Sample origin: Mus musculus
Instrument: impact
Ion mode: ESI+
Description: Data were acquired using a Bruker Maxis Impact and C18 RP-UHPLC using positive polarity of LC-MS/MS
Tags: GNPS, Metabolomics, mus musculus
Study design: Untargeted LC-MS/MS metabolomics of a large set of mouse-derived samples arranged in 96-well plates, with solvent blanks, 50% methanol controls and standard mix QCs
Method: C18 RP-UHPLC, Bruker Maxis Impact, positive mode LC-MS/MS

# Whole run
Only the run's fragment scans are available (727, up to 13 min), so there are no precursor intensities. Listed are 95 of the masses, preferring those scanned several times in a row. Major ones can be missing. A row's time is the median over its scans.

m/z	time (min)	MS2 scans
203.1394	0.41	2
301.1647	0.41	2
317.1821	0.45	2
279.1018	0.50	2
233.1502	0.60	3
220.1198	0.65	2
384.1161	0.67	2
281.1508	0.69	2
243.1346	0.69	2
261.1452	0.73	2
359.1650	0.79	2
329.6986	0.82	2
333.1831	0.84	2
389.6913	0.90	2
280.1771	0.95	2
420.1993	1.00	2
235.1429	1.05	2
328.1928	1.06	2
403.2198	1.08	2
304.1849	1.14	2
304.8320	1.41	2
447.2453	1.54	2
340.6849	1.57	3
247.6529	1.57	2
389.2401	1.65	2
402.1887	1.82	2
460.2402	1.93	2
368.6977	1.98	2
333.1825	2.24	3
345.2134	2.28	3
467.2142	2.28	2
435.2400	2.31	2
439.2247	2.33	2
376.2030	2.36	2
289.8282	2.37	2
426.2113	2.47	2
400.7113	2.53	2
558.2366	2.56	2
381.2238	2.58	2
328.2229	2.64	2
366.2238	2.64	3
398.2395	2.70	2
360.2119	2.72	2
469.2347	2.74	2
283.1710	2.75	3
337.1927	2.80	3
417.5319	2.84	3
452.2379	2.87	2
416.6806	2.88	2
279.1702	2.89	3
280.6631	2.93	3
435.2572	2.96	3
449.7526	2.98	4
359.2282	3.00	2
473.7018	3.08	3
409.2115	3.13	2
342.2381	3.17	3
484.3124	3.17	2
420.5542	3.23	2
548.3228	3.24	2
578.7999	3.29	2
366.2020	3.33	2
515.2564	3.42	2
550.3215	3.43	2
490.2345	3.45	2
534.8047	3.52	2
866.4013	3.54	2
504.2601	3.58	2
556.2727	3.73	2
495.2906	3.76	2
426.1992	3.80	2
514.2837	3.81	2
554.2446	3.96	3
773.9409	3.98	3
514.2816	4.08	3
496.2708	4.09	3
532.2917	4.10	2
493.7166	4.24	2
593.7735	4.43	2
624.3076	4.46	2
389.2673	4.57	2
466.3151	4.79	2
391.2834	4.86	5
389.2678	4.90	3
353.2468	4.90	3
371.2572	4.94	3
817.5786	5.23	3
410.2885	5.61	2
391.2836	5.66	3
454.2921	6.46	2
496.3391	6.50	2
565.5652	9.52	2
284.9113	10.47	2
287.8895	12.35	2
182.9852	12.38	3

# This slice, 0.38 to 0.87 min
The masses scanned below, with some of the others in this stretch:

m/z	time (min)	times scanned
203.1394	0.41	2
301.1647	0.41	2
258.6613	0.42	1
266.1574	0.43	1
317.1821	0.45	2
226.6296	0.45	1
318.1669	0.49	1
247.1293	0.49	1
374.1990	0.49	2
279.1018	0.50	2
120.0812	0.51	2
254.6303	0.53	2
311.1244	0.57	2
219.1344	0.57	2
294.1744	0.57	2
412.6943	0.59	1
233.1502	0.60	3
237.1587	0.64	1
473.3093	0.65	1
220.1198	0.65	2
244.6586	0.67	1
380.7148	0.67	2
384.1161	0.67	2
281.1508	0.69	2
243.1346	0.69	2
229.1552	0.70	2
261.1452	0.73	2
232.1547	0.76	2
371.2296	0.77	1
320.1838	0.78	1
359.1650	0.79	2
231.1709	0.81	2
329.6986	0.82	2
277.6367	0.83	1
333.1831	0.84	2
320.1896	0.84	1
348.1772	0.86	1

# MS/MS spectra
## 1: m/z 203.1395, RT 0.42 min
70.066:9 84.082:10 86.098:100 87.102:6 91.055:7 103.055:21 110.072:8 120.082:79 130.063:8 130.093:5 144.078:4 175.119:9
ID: Ion C9H19N2O3+, likely [M+H]+ of C9H18N2O3; structure open. Likely class: Carboxylic acids and derivatives.

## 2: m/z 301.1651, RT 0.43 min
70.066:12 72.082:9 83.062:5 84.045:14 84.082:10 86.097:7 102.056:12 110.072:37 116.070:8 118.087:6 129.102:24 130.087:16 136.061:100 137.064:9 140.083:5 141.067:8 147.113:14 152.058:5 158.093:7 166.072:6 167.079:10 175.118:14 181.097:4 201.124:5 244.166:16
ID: By mass alone: 130.087 C6H12NO2+, 116.070 C5H10NO2+, 86.097 C5H12N+, 84.045 C4H6NO+, 70.066 C4H8N+.

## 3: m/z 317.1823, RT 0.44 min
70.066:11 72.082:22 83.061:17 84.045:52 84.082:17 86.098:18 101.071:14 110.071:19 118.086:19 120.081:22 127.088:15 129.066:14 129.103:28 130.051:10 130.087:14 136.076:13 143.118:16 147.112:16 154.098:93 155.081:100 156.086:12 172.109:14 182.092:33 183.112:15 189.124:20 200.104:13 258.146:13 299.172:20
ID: [M+H]+ of C13H24N4O5; a weak lead is Gln-Ala-Val, CC(NC(=O)C(N)CCC(N)=O)C(=O)NC(C(=O)O)C(C)C or something close to it.

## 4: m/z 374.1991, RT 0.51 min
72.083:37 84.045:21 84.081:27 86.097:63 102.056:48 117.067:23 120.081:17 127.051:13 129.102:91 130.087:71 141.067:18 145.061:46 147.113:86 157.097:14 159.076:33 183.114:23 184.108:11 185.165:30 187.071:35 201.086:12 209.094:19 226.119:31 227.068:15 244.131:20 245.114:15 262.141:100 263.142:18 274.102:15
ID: By mass alone: 130.087 C6H12NO2+, 102.056 C4H8NO2+, 86.097 C5H12N+, 84.081 C5H10N+, 84.045 C4H6NO+. Commonly read as 86.097 (leucine or isoleucine immonium), 84.081 (lysine or pipecolate immonium), 84.045 (glutamate or glutamine fragment), though other structures fit.

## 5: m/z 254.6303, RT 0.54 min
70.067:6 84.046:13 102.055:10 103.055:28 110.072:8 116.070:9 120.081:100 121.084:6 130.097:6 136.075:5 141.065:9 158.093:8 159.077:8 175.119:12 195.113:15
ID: Unassigned.

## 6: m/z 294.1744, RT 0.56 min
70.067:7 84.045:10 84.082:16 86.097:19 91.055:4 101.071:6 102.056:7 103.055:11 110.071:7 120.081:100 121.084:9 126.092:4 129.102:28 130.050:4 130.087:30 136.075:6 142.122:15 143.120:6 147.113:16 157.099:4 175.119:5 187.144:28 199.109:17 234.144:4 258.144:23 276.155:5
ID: By mass alone: 130.087 C6H12NO2+, 103.055 C8H7+, 84.082 C5H10N+, 84.045 C4H6NO+. Commonly read as 84.082 (lysine or pipecolate immonium), though other structures fit.

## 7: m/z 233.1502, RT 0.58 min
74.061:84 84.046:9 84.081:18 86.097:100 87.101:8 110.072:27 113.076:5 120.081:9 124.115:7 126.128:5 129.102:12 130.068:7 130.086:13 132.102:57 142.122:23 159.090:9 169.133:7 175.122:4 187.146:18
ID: Ion C10H21N2O4+, likely [M+H]+ of C10H20N2O4; structure open. A better scan would help confirm this.
Possible structures for C10H20N2O4 [M+H]+ (probability):
13% Thr-Ile, CCC(C)C(NC(=O)C(N)C(C)O)C(=O)O
4% Threonylleucine, CC(C)CC(NC(=O)C(N)C(C)O)C(=O)O
83% other

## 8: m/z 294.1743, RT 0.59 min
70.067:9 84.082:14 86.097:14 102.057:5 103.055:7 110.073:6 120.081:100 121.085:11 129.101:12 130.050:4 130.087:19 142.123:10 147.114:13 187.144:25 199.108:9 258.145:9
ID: By mass alone: 142.123 C8H16NO+, 130.087 C6H12NO2+, 103.055 C8H7+, 86.097 C5H12N+, 84.082 C5H10N+.

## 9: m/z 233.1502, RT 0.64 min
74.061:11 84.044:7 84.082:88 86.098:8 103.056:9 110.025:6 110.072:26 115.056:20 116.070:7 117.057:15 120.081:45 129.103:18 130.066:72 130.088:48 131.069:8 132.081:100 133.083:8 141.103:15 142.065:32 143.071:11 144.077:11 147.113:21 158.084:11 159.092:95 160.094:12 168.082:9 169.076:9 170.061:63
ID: Ion C10H21N2O4+, likely [M+H]+ of C10H20N2O4; structure open. Likely class: Carboxylic acids and derivatives. A better scan would help confirm this.

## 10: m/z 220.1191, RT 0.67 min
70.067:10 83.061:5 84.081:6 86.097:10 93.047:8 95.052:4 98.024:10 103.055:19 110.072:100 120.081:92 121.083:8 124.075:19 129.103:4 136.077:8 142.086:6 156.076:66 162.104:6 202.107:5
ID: Likely pantothenic acid, CC(C)(CO)C(O)C(=O)NCCC(=O)O (C9H17NO5, [M+H]+).
Possible structures for C9H17NO5 [M+H]+ (probability):
77% pantothenic acid, CC(C)(CO)C(O)C(=O)NCCC(=O)O
23% other

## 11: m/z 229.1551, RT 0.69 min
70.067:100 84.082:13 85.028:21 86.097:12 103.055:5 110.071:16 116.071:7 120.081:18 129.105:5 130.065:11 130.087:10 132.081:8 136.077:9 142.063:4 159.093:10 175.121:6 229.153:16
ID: Ion C11H21N2O3+, likely [M+H]+ of C11H20N2O3; structure open.

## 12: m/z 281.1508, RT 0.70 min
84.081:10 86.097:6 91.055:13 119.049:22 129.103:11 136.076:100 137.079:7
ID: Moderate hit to Tyrosyl-Valine, CC(C)C(NC(=O)C(N)Cc1ccc(O)cc1)C(=O)O; C14H20N2O4 as [M+H]+. The formula is firmer than the structure. Belongs to Carboxylic acids and derivatives.

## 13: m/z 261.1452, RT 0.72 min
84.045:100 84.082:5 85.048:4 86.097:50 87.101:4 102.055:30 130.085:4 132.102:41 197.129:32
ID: Ion C11H21N2O5+, likely [M+H]+ of C11H20N2O5; structure open. Likely class: Carboxylic acids and derivatives.
Possible structures for C11H20N2O5 [M+H]+ (probability):
50% Glu-Leu, CC(C)CC(NC(=O)C(N)CCC(=O)O)C(=O)O
4% glutamylisoleucine, CCC(C)C(NC(=O)C(N)CCC(=O)O)C(=O)O
46% other

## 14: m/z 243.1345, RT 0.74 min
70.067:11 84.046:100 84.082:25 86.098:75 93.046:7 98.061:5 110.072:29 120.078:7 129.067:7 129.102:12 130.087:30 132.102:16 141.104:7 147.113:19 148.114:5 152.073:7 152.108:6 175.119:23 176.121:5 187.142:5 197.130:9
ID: Appears at about the same time as scan 13, and together they fit one molecule, C11H20N2O5, as [M+H]+ there and [M+H-H2O]+ here. The ion is then C11H19N2O4+.

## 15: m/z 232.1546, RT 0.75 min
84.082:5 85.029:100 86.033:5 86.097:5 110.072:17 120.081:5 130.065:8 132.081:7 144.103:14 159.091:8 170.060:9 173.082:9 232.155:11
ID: Tentative composition C11H22NO4+.

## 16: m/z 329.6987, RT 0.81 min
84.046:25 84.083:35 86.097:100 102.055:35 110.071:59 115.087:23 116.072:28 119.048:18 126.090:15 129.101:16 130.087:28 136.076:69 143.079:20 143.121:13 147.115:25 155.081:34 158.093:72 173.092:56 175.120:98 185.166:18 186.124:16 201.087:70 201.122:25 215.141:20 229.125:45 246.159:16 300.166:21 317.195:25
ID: By mass alone: 116.072 C5H10NO2+, 115.087 C5H11N2O+, 102.055 C4H8NO2+, 86.097 C5H12N+. Commonly read as 86.097 (leucine or isoleucine immonium), though other structures fit.

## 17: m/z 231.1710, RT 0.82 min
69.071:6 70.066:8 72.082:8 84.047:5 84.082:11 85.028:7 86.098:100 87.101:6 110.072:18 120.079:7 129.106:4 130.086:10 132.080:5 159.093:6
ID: Composition C11H23N2O3+; not identified further.

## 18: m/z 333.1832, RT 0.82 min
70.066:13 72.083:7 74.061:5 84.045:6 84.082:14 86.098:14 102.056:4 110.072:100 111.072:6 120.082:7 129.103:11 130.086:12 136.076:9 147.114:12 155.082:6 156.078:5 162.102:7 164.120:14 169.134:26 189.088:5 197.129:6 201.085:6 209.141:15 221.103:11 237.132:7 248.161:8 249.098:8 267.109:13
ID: Tentative composition C14H26N3O6+. The selected precursor is its M+1 isotope peak.

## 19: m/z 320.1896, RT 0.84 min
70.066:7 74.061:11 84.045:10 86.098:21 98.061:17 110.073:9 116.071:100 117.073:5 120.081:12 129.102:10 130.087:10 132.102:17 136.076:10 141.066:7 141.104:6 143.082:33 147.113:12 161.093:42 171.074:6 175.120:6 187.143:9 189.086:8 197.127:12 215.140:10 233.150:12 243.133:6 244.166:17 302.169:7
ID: By mass alone: 132.102 C6H14NO2+, 130.087 C6H12NO2+, 116.071 C5H10NO2+, 98.061 C5H8NO+, 84.045 C4H6NO+.

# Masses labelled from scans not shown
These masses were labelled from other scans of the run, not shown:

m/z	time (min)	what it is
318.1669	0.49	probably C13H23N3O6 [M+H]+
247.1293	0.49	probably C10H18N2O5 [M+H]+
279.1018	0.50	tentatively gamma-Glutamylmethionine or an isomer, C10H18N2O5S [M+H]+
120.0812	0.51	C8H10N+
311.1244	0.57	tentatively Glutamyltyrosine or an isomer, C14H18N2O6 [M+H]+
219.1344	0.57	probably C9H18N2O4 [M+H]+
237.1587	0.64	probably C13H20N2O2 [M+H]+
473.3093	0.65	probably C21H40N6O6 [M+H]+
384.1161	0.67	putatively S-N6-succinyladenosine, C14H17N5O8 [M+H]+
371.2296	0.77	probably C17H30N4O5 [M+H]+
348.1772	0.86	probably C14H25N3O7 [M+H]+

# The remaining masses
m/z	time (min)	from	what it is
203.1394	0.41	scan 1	probably C9H18N2O3 [M+H]+
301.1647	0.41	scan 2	not assigned
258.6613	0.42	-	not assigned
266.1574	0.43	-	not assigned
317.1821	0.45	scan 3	tentatively Gln-Ala-Val or an isomer, C13H24N4O5 [M+H]+
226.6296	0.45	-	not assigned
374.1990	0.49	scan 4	not assigned
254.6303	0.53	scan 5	not assigned
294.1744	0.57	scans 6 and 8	not assigned
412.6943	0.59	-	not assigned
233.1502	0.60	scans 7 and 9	probably C10H20N2O4 [M+H]+
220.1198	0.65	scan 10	likely pantothenic acid, C9H17NO5 [M+H]+
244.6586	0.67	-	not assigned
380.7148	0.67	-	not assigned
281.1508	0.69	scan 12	tentatively Tyrosyl-Valine or an isomer, C14H20N2O4 [M+H]+
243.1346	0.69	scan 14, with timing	probably [M+H-H2O]+ of the molecule that gives 261.1452 (C11H20N2O5)
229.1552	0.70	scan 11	probably C11H20N2O3 [M+H]+
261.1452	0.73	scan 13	probably C11H20N2O5 [M+H]+
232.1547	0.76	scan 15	tentatively C11H22NO4+
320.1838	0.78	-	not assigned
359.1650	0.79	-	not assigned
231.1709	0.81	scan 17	probably C11H23N2O3+
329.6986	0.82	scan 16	not assigned
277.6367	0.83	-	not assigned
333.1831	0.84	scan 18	perhaps an isotope peak of C14H26N3O6+
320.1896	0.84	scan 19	not assigned

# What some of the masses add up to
- At 0.73 min, 2 masses probably come from one molecule, C11H20N2O5: 261.1452 [M+H]+ and 243.1346 [M+H-H2O]+.